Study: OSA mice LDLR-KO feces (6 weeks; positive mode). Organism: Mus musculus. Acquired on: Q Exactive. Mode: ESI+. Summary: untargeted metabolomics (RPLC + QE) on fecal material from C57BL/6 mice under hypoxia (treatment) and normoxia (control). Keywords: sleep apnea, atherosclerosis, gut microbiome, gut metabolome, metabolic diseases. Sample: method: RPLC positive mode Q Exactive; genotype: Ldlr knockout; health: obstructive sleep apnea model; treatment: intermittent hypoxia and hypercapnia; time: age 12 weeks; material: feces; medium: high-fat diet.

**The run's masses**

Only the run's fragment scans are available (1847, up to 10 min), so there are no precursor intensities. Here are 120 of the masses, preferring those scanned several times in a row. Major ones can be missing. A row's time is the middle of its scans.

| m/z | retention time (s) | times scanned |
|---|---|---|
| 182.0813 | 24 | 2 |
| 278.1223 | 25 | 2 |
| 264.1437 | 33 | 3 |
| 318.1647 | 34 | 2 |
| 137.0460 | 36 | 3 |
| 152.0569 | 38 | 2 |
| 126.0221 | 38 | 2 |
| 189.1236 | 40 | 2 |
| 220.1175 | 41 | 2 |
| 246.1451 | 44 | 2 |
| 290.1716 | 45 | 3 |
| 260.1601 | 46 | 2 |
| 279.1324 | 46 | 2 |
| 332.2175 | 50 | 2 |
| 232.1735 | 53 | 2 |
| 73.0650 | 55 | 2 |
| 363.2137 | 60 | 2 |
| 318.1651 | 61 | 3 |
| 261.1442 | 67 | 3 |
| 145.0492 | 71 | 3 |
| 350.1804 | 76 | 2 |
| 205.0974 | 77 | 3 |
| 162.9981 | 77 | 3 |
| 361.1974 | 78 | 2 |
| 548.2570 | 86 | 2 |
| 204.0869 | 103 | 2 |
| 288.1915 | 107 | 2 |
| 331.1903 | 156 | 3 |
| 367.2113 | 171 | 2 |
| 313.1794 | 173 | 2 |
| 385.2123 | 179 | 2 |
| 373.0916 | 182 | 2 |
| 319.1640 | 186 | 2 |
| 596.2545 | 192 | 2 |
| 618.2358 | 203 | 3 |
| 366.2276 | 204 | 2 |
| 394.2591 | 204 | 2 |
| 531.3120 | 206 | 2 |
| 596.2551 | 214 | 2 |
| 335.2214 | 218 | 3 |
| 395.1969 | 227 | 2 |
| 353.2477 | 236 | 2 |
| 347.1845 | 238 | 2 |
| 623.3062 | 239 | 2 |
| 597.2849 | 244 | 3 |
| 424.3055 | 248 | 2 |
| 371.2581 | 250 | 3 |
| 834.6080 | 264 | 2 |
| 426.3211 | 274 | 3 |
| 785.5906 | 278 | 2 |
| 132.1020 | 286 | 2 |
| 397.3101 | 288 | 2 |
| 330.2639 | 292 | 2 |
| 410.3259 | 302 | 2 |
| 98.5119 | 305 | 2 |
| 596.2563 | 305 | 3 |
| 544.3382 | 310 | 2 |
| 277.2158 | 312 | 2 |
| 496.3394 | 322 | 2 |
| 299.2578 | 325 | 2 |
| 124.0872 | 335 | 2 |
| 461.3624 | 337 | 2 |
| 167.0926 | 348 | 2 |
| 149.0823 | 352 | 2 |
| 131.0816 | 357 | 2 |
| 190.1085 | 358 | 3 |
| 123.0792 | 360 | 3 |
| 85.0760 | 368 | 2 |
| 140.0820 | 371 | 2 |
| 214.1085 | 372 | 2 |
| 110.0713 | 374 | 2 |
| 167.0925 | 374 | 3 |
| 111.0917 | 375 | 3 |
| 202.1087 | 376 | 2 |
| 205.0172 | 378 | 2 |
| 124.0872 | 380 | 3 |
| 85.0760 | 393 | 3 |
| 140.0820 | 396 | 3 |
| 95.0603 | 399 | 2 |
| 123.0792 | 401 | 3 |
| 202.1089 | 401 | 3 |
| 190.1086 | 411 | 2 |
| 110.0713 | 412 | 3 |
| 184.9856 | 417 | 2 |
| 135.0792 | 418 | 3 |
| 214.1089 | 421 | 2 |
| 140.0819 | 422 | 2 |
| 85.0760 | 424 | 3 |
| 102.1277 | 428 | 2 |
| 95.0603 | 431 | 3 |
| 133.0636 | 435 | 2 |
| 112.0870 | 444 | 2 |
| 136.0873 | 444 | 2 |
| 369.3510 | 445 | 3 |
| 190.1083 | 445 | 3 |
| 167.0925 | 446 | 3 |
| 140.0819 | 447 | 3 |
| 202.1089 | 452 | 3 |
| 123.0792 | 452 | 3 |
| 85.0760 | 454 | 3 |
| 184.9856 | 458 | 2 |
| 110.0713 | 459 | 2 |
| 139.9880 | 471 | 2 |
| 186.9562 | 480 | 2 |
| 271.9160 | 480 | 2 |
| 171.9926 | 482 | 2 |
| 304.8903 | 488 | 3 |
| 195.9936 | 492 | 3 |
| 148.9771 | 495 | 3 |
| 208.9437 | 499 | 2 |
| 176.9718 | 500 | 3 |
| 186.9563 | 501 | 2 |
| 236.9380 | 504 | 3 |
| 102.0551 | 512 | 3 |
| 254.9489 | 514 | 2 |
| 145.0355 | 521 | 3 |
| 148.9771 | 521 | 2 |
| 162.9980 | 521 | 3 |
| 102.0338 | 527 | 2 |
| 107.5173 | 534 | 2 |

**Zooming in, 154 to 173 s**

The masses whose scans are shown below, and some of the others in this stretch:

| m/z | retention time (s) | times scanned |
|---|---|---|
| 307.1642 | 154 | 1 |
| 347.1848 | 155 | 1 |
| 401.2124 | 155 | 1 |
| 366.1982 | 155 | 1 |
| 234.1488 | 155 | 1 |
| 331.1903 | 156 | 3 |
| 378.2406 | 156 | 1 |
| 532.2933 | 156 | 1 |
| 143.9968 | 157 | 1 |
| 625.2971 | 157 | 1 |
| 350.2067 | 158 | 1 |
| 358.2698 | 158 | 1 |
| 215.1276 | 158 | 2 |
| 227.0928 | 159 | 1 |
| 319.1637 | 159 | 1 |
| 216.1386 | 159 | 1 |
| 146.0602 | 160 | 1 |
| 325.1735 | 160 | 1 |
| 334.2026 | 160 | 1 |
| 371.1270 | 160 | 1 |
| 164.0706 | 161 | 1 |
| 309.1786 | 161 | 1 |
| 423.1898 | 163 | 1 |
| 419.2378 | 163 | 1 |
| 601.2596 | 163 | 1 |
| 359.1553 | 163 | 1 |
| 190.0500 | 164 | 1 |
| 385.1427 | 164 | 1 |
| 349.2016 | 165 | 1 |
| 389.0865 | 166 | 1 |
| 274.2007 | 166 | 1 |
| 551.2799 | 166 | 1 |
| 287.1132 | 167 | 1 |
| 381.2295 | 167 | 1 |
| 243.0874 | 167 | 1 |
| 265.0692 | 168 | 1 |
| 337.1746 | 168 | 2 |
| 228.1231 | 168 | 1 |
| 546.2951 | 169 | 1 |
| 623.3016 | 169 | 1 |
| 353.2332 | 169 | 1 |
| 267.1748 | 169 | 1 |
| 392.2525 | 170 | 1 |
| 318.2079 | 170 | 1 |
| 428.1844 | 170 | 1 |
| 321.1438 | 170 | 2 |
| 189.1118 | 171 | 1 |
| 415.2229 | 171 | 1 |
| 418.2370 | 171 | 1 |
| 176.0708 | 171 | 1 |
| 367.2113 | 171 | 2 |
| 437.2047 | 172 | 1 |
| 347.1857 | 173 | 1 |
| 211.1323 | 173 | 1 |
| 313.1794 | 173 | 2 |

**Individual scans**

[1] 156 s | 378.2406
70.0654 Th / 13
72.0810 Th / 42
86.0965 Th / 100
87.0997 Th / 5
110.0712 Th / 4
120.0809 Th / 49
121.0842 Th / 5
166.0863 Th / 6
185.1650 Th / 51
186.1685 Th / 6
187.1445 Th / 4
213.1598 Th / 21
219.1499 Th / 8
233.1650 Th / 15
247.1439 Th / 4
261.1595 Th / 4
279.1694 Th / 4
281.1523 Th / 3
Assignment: Likely formula C20H31N3O4 ([M+H]+, ion C20H32N3O4+). Likely class: Polypeptides.
Fragment ions: 70.0654 C4H8N+; 72.0810 C4H10N+; 86.0965 C5H12N+; 110.0712 C5H8N3+; 120.0809 C8H10N+; 166.0863 C9H12NO2+; 185.1650 C10H21N2O+ (C10H11NO3 lost); 187.1445 C9H19N2O2+ (C11H13NO2 lost); 213.1598 C11H21N2O2+ (C9H11NO2 lost); 219.1499 C13H19N2O+ (C7H13NO3 lost); 233.1650 C14H21N2O+ (C6H11NO3 lost)
Ranked candidates for C20H31N3O4 [M+H]+: Val-Leu-Phe, CC(C)CC(NC(=O)C(N)C(C)C)C(=O)NC(Cc1ccccc1)C(=O)O 19%; Val-Ile-Phe, CCC(C)C(NC(=O)C(N)C(C)C)C(=O)NC(Cc1ccccc1)C(=O)O 8%; something else 73%

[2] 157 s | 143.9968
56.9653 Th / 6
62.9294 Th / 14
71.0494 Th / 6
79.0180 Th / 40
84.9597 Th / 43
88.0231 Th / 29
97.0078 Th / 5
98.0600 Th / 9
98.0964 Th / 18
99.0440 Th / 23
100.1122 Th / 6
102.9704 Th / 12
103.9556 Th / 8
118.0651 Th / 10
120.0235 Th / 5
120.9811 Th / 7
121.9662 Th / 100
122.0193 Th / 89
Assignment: Small ions: 79.0180 C5H3O+. No formula scored well. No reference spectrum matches.

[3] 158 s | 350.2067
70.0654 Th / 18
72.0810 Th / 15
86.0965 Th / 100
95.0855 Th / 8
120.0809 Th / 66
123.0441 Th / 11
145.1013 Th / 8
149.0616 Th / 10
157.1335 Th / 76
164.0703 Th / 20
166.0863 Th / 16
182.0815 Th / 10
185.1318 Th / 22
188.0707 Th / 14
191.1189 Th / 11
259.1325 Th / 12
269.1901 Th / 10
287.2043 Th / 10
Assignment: Likely formula C18H27N3O4 ([M+H]+, ion C18H28N3O4+). Likely class: Polypeptides.
Fragment ions: 70.0654 C4H8N+; 72.0810 C4H10N+; 86.0965 C5H12N+; 95.0855 C7H11+; 120.0809 C8H10N+; 123.0441 C7H7O2+; 145.1013 C11H13+; 157.1335 C8H17N2O+ (C10H11NO3 lost); 164.0703 C9H10NO2+ (C9H18N2O2 lost); 166.0863 C9H12NO2+ (C9H16N2O2 lost); 182.0815 C9H12NO3+ (C9H16N2O lost); 185.1318 C14H17+ (C4H11N3O4 lost); 188.0707 C11H10NO2+ (C7H18N2O2 lost); 191.1189 C11H15N2O+ (C7H13NO3 lost); 259.1325 C16H19O3+ (C2H9N3O lost)
Ranked candidates for C18H27N3O4 [M+H]+: Ala-Ile-Phe, CCC(C)C(NC(=O)C(C)N)C(=O)NC(Cc1ccccc1)C(=O)O 8%; Leu-Ala-Phe, CC(C)CC(N)C(=O)NC(C)C(=O)NC(Cc1ccccc1)C(=O)O 5%; something else 87%

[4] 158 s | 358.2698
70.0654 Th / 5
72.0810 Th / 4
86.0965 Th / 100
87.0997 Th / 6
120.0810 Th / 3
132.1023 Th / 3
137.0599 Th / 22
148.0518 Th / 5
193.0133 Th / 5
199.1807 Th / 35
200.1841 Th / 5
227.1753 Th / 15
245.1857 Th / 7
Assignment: Likely formula C18H35N3O4 ([M+H]+, ion C18H36N3O4+).
Fragment ions: 70.0654 C4H8N+; 72.0810 C4H10N+; 86.0965 C5H12N+; 137.0599 C8H9O2+; 199.1807 C11H23N2O+ (C7H13NO3 lost); 227.1753 C12H23N2O2+ (C6H13NO2 lost); 245.1857 C12H25N2O3+ (C6H11NO lost)
Ranked candidates for C18H35N3O4 [M+H]+: Leu-leu-leu, CC(C)CC(N)C(=O)NC(CC(C)C)C(=O)NC(CC(C)C)C(=O)O 15%; Ile-Ile-Ile, CCC(C)C(N)C(=O)NC(C(=O)NC(C(=O)O)C(C)CC)C(C)CC 4%; something else 81%

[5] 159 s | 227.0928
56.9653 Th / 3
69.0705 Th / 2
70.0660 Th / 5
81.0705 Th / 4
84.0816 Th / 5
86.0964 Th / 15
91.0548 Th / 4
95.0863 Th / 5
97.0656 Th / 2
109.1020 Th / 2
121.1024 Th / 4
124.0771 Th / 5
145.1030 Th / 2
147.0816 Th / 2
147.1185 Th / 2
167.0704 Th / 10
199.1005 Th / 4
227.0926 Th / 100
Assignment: Small ions: 121.1024 C9H13+, 109.1020 C8H13+, 97.0656 C6H9O+, 95.0863 C7H11+, 91.0548 C7H7+, 86.0964 C5H12N+, 84.0816 C5H10N+, 81.0705 C6H9+, 70.0660 C4H8N+, 69.0705 C5H9+. No formula scored well. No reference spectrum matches.

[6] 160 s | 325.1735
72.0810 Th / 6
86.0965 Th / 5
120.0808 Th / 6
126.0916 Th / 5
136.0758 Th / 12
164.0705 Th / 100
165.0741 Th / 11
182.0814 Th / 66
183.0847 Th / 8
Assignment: Best ion formula, uncertain: C16H25N2O5+. The call may need more than this one scan.
Fragment ions: 72.0810 C4H10N+; 86.0965 C5H12N+; 120.0808 C8H10N+; 126.0916 C7H12NO+ (C9H13NO4 lost); 136.0758 C8H10NO+ (C8H15NO4 lost); 164.0705 C9H10NO2+ (C7H15NO3 lost); 182.0814 C9H12NO3+ (C7H13NO2 lost)

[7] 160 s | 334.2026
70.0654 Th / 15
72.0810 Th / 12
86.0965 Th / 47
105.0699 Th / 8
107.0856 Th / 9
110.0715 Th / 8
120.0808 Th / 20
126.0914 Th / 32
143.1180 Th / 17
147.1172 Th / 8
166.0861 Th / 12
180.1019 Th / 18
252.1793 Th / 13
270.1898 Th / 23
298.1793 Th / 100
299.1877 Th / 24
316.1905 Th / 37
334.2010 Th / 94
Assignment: Best ion formula, uncertain: C19H28NO4+.
Fragment ions: 70.0654 C4H8N+; 72.0810 C4H10N+; 86.0965 C5H12N+; 105.0699 C8H9+; 107.0856 C8H11+; 120.0808 C8H10N+; 126.0914 C7H12NO+; 147.1172 C11H15+ (C8H13NO4 lost); 166.0861 C9H12NO2+ (C10H16O2 lost); 180.1019 C10H14NO2+ (C9H14O2 lost); 298.1793 C19H24NO2+ (2 H2O lost); 316.1905 C19H26NO3+ (H2O lost); 334.2010 precursor

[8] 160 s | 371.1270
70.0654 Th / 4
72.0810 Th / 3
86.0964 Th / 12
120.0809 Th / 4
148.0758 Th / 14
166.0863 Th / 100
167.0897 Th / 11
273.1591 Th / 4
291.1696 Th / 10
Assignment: Small ions: 86.0964 C5H12N+. Candidate ion formulas, none certain: C16H23N2O6S+, score 0.19. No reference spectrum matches.

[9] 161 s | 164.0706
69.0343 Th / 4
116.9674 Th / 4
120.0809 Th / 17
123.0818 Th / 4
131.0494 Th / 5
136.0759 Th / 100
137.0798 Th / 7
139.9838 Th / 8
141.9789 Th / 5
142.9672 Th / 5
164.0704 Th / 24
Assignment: Tentatively Tyrosine, NC(Cc1ccc(O)cc1)C(=O)O or a related isomer (C9H11NO3, [M+H-H2O]+).
Fragment ions: 120.0809 C8H10N+ (CO2 lost); 136.0759 C8H10NO+ (CO lost); 164.0704 precursor
Ranked candidates for C9H11NO3 [M+H-H2O]+: Tyrosine, NC(Cc1ccc(O)cc1)C(=O)O 7%; 3-Hydroxyphenylalanine, NC(Cc1cccc(O)c1)C(=O)O 3%; something else 90%

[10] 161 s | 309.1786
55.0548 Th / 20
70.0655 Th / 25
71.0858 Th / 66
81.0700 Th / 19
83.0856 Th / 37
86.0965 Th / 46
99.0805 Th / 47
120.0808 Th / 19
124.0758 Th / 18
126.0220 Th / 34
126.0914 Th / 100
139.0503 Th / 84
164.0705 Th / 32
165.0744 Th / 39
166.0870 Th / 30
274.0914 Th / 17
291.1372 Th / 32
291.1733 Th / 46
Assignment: Best ion formula, uncertain: C16H25N2O4+. The call may need more than this one scan.
Fragment ions: 55.0548 C4H7+; 70.0655 C4H8N+; 71.0858 C5H11+; 81.0700 C6H9+; 83.0856 C6H11+; 86.0965 C5H12N+; 99.0805 C6H11O+; 120.0808 C8H10N+ (C8H15NO4 lost); 124.0758 C7H10NO+ (C9H15NO3 lost); 126.0914 C7H12NO+ (C9H13NO3 lost); 139.0503 C6H7N2O2+ (C10H18O2 lost); 164.0705 C9H10NO2+ (C7H15NO2 lost); 166.0870 C9H12NO2+ (C7H13NO2 lost)

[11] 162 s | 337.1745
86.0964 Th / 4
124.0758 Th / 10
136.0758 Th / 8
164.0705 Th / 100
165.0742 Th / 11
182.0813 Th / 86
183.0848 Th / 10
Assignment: Best ion formula, uncertain: C20H26NaO3+. Another ion of the same compound would help confirm this. Some main peaks are unassigned, so the spectrum may be mixed.

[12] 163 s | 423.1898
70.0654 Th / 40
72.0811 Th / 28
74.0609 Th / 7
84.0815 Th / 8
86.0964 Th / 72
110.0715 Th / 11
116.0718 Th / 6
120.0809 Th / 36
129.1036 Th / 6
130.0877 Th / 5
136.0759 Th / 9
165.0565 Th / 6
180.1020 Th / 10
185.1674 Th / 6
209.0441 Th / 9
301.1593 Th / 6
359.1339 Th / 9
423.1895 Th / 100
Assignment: Likely formula C22H28N2O5 ([M+Na]+, ion C22H28N2NaO5+). Another ion of the same compound would help confirm this.
Fragment ions: 70.0654 C4H8N+; 72.0811 C4H10N+; 74.0609 C3H8NO+; 84.0815 C5H10N+; 86.0964 C5H12N+; 116.0718 C5H10NO2+; 120.0809 C8H10N+; 129.1036 C6H13N2O+; 136.0759 C8H10NO+; 180.1020 C10H14NO2+; 209.0441 C10H9O5+; 423.1895 precursor

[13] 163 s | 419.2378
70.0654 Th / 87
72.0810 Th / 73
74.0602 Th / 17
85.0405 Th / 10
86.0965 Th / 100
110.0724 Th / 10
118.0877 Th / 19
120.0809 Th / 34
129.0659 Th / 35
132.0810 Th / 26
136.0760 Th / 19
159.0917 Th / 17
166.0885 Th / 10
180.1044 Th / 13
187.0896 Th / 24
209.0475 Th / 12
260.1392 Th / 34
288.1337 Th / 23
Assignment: Small ions: 132.0810 C9H10N+, 120.0809 C8H10N+, 86.0965 C5H12N+, 85.0405 C3H5N2O+, 74.0602 C3H8NO+, 72.0810 C4H10N+, 70.0654 C4H8N+. No formula scored well. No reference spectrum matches.

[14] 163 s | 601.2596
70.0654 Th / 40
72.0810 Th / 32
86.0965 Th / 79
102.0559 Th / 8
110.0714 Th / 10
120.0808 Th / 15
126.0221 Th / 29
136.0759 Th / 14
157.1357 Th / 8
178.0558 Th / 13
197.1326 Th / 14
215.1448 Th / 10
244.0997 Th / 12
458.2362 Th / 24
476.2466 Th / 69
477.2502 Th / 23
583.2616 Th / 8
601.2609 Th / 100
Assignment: Small ions: 120.0808 C8H10N+, 102.0559 C4H8NO2+, 86.0965 C5H12N+, 72.0810 C4H10N+, 70.0654 C4H8N+. No formula scored well. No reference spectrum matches.

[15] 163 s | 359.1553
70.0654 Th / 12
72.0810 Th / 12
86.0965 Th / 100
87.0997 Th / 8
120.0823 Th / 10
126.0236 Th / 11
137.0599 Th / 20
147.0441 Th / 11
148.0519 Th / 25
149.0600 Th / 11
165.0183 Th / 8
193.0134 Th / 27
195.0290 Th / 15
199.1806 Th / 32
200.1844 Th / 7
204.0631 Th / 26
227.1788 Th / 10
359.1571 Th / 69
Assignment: Best ion formula, uncertain: C17H24N2NaO5+. This scan alone may not settle the call.
Fragment ions: 70.0654 C4H8N+; 72.0810 C4H10N+; 86.0965 C5H12N+; 137.0599 C8H9O2+; 147.0441 C9H7O2+; 149.0600 C9H9O2+; 165.0183 C8H5O4+ (C9H19N2NaO lost); 193.0134 C9H5O5+ (C8H19N2Na lost); 195.0290 C9H7O5+ (C8H17N2Na lost); 204.0631 C9H11NNaO3+ (C8H13NO2 lost); 359.1571 precursor

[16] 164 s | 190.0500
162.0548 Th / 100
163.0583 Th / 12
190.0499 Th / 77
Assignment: Likely Kynurenic acid, O=C(O)c1cc(=O)c2ccccc2[nH]1 (C10H7NO3, [M+H]+). Likely class: Quinolines and derivatives.
Fragment ions: 162.0548 C9H8NO2+ (CO lost); 190.0499 precursor
Ranked candidates for C10H7NO3 [M+H]+: Kynurenic acid, O=C(O)c1cc(=O)c2ccccc2[nH]1 79%; 8-hydroxy-2-quinolinecarboxylic acid, O=C(O)c1ccc2cccc(O)c2n1 5%; something else 16%

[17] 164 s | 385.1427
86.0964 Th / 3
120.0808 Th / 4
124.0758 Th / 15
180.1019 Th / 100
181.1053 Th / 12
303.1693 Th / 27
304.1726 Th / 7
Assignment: Candidate ion formulas, none certain: C17H25N2O6S+, score 0.27. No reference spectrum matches.

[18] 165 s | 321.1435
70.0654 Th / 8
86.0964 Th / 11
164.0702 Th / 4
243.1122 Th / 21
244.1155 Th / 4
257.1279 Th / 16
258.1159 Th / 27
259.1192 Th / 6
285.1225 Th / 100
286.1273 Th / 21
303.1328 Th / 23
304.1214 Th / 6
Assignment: Likely formula C16H20N2O5 ([M+H]+, ion C16H21N2O5+).
Fragment ions: 70.0654 C4H8N+; 86.0964 C5H12N+; 243.1122 C14H15N2O2+ (C2H6O3 lost); 257.1279 C15H17N2O2+ (CH2O2 + H2O lost); 285.1225 C16H17N2O3+ (2 H2O lost); 303.1328 C16H19N2O4+ (H2O lost)

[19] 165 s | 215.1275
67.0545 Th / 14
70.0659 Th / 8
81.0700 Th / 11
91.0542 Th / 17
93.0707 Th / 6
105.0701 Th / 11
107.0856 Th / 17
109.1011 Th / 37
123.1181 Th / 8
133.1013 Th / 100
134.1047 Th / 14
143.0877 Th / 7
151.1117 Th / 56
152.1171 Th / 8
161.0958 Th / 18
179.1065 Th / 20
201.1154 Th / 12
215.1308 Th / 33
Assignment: A weak lead: FA 11:2;O2, C11H18O4, [M+H]+.
Fragment ions: 67.0545 C5H7+ (C6H12O4 lost); 81.0700 C6H9+ (C5H10O4 lost); 91.0542 C7H7+; 93.0707 C7H9+ (C4H10O4 lost); 105.0701 C8H9+; 107.0856 C8H11+ (C3H8O4 lost); 109.1011 C8H13+ (C3H6O4 lost); 123.1181 C9H15+ (C2H4O4 lost); 133.1013 C10H13+; 151.1117 C10H15O+ (CH2O2 + H2O lost); 161.0958 C11H13O+ (3 H2O lost); 179.1065 C11H15O2+ (2 H2O lost)

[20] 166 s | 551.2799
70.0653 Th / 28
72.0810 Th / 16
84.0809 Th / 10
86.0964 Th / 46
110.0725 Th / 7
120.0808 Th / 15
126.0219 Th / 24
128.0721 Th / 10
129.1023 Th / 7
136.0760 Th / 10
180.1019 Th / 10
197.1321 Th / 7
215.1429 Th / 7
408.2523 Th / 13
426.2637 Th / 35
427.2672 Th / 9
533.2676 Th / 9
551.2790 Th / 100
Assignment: Precursor loses H2O to 533.2676. Small ions: 120.0808 C8H10N+, 86.0964 C5H12N+, 84.0809 C5H10N+, 72.0810 C4H10N+, 70.0653 C4H8N+. Candidate ion formulas, none certain: C24H43N2O12+, score 0.23. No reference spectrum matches.

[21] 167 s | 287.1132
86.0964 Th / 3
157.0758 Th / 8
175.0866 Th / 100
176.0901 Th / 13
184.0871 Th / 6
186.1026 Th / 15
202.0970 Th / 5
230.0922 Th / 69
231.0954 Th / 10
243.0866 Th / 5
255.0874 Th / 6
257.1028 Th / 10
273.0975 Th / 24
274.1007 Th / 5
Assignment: Best ion formula, uncertain: C14H15N4O3+.
Fragment ions: 157.0758 C10H9N2+ (C4H6N2O3 lost); 175.0866 C10H11N2O+ (C4H4N2O2 lost); 184.0871 C11H10N3+ (C3H5NO3 lost); 186.1026 C11H12N3+ (C3H3NO3 lost); 202.0970 C11H12N3O+ (C3H3NO2 lost); 230.0922 C12H12N3O2+ (C2H3NO lost); 243.0866 C12H11N4O2+ (C2H4O lost); 255.0874 C13H11N4O2+ (CH4O lost); 257.1028 C13H13N4O2+ (CH2O lost); 273.0975 C13H13N4O3+ (CH2 lost)

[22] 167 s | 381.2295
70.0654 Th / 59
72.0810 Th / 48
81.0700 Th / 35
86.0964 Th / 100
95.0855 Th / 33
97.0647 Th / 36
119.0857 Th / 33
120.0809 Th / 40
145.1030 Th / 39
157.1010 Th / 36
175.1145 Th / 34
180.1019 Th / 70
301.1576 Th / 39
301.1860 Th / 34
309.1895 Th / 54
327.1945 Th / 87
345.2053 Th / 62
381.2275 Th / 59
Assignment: Small ions: 157.1010 C12H13+, 120.0809 C8H10N+, 119.0857 C9H11+, 95.0855 C7H11+, 86.0964 C5H12N+, 81.0700 C6H9+, 72.0810 C4H10N+, 70.0654 C4H8N+. No formula scored well. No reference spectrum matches.

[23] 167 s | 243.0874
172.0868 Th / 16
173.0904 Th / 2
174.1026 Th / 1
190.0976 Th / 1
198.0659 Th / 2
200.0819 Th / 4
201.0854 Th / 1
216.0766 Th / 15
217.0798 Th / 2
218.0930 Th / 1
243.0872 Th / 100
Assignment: [M+H]+ of lumichrome (C12H10N4O2); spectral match. Cc1cc2nc3[nH]c(=O)[nH]c(=O)c3nc2cc1C A positional isomer or stereoisomer could give the same spectrum.
Fragment ions: 172.0868 C10H10N3+ (C2HNO2 lost); 198.0659 C11H8N3O+ (CH3NO lost); 200.0819 C11H10N3O+ (HNCO lost); 216.0766 C11H10N3O2+ (HCN lost); 243.0872 precursor

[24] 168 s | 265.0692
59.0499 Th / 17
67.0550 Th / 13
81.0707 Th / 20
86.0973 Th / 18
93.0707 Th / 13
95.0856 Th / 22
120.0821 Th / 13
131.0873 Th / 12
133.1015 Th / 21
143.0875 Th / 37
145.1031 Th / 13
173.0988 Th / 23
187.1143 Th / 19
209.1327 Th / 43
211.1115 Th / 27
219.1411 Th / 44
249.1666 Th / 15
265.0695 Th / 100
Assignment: Comes out with scan 23, and together they fit one molecule, C12H10N4O2, as [M+H]+ there and [M+Na]+ here. That would make the ion C12H10N4NaO2+.

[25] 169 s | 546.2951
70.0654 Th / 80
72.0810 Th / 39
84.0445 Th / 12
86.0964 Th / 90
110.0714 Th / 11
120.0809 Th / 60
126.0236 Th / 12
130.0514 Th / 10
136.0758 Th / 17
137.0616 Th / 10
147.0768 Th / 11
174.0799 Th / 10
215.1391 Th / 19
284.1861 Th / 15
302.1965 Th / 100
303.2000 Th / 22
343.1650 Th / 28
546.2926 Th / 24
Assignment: Small ions: 120.0809 C8H10N+, 86.0964 C5H12N+, 84.0445 C4H6NO+, 72.0810 C4H10N+, 70.0654 C4H8N+. No formula scored well. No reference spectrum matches.

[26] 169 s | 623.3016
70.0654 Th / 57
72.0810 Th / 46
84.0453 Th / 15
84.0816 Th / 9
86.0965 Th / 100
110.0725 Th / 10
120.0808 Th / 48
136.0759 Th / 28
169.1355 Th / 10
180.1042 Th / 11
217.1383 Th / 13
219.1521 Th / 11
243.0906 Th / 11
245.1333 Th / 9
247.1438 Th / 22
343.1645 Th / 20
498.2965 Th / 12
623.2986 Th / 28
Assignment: Small ions: 120.0808 C8H10N+, 86.0965 C5H12N+, 84.0816 C5H10N+, 84.0453 C4H6NO+, 72.0810 C4H10N+, 70.0654 C4H8N+. No formula scored well. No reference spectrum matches.

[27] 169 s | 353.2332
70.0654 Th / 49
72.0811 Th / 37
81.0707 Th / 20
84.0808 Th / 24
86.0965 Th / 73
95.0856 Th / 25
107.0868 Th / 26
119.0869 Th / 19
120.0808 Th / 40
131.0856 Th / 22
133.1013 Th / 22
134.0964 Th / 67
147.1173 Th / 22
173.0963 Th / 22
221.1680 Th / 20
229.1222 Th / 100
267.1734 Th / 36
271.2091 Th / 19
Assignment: Small ions: 147.1173 C11H15+, 134.0964 C9H12N+, 133.1013 C10H13+, 131.0856 C10H11+, 120.0808 C8H10N+, 107.0868 C8H11+, 95.0856 C7H11+, 86.0965 C5H12N+, 84.0808 C5H10N+, 81.0707 C6H9+, 72.0811 C4H10N+, 70.0654 C4H8N+. Candidate ion formulas, none certain: C21H29N4O+, score 0.15. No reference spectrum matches.

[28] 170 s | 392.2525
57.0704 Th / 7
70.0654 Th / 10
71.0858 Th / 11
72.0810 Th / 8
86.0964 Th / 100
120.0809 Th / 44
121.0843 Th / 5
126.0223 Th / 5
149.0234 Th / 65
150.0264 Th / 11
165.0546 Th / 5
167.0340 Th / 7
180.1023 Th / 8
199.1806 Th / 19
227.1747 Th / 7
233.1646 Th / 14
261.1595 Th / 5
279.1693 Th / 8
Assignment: Likely formula C21H33N3O4 ([M+H]+, ion C21H34N3O4+).
Fragment ions: 57.0704 C4H9+; 70.0654 C4H8N+; 71.0858 C5H11+; 72.0810 C4H10N+; 86.0964 C5H12N+; 120.0809 C8H10N+; 149.0234 C8H5O3+; 165.0546 C9H9O3+; 167.0340 C8H7O4+; 180.1023 C10H14NO2+; 199.1806 C11H23N2O+ (C10H11NO3 lost); 227.1747 C12H23N2O2+ (C9H11NO2 lost); 233.1646 C14H21N2O+ (C7H13NO3 lost); 261.1595 C15H21N2O2+ (C6H13NO2 lost); 279.1693 C15H23N2O3+ (C6H11NO lost)
Ranked candidates for C21H33N3O4 [M+H]+: Ile-Phe-Ile, CCC(C)C(N)C(=O)NC(Cc1ccccc1)C(=O)NC(C(=O)O)C(C)CC 9%; Leu-Phe-Ile, CCC(C)C(NC(=O)C(Cc1ccccc1)NC(=O)C(N)CC(C)C)C(=O)O 7%; Leu-Phe-Leu, CC(C)CC(N)C(=O)NC(Cc1ccccc1)C(=O)NC(CC(C)C)C(=O)O 5%; Ile-Phe-Leu, CCC(C)C(N)C(=O)NC(Cc1ccccc1)C(=O)NC(CC(C)C)C(=O)O 3%; something else 76%

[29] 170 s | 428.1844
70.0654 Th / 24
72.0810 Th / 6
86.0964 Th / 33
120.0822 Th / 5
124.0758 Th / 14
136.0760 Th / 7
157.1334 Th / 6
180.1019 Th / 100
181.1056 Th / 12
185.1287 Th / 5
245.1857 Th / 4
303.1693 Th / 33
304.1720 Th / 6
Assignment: Small ions: 86.0964 C5H12N+, 72.0810 C4H10N+, 70.0654 C4H8N+. Candidate ion formulas, none certain: C19H30N3O6S+, score 0.12. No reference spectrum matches.

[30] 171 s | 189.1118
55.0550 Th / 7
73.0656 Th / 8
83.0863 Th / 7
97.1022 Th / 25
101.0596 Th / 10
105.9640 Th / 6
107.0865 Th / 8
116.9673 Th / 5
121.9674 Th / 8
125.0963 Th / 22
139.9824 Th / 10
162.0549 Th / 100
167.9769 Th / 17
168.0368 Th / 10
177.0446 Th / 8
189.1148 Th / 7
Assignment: Likely formula C9H16O4 ([M+H]+, ion C9H17O4+). Some main peaks are unassigned, so the spectrum may be mixed.

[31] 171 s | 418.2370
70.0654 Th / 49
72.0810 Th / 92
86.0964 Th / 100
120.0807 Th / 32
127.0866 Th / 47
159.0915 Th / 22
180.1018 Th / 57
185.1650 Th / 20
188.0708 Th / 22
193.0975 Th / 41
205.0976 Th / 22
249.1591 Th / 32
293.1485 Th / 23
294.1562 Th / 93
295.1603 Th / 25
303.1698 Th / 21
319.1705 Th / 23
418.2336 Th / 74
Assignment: Small ions: 159.0915 C10H11N2+, 120.0807 C8H10N+, 86.0964 C5H12N+, 72.0810 C4H10N+, 70.0654 C4H8N+. No formula scored well. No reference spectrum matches.

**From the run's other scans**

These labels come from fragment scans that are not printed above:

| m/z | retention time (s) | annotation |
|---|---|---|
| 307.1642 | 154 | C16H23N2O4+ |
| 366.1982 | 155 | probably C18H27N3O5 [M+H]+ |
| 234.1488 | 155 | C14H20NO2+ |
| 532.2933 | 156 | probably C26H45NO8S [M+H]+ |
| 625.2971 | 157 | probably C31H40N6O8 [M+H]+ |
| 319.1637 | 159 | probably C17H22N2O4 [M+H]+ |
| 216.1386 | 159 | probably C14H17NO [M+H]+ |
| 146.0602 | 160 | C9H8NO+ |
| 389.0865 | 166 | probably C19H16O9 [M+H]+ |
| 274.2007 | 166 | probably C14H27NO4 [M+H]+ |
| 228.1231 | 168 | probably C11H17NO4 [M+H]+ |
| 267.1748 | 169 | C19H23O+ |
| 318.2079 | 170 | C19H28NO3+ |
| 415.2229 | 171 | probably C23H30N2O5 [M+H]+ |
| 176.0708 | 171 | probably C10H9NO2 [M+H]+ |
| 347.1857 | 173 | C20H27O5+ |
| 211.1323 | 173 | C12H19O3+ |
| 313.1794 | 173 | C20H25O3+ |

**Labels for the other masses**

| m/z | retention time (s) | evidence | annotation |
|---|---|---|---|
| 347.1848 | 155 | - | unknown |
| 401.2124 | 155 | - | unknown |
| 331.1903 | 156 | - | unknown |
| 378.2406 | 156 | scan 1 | probably C20H31N3O4 [M+H]+ |
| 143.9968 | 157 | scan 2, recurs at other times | unknown (perhaps background, or a peak's tail) |
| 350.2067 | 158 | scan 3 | probably C18H27N3O4 [M+H]+ |
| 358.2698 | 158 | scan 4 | probably C18H35N3O4 [M+H]+ |
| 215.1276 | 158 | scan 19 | tentatively FA 11:2;O2, C11H18O4 [M+H]+ |
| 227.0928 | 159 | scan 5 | unknown |
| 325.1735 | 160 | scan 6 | tentatively C16H25N2O5+ |
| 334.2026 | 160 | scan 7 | tentatively C19H28NO4+ |
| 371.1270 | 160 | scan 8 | unknown |
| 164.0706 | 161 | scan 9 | tentatively Tyrosine or an isomer, C9H11NO3 [M+H-H2O]+ |
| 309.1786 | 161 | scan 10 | tentatively C16H25N2O4+ |
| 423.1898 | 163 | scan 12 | probably C22H28N2O5 [M+Na]+ |
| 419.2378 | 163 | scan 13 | unknown |
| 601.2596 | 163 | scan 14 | unknown |
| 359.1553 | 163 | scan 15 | tentatively C17H24N2NaO5+ |
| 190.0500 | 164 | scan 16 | likely Kynurenic acid, C10H7NO3 [M+H]+ |
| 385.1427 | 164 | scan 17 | unknown |
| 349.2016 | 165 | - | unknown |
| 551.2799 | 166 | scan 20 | unknown |
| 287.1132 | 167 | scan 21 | tentatively C14H15N4O3+ |
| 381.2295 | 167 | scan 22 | unknown |
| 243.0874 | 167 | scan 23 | putatively lumichrome, C12H10N4O2 [M+H]+ |
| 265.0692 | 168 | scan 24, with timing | probably [M+Na]+ of the molecule that gives 243.0874 (putatively lumichrome) |
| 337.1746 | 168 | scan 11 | tentatively C20H26NaO3+ (the spectrum may be mixed) |
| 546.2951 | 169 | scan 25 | unknown |
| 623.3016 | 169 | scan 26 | unknown |
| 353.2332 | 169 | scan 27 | unknown |
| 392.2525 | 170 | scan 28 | probably C21H33N3O4 [M+H]+ |
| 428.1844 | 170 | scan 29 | unknown |
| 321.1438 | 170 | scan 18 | probably C16H20N2O5 [M+H]+ |
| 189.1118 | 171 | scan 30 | probably C9H16O4 [M+H]+ (the spectrum may be mixed) |
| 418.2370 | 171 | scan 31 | unknown |
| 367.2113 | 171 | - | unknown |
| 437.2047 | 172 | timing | probably [M+Na]+ of the molecule that gives 415.2229 (C23H30N2O5) |

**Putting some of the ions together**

- At 167 s, 2 masses probably come from one molecule, putatively lumichrome (C12H10N4O2): 243.0874 [M+H]+ and 265.0692 [M+Na]+.
- At 171 s, 2 masses probably come from one molecule, C23H30N2O5: 415.2229 [M+H]+ and 437.2047 [M+Na]+.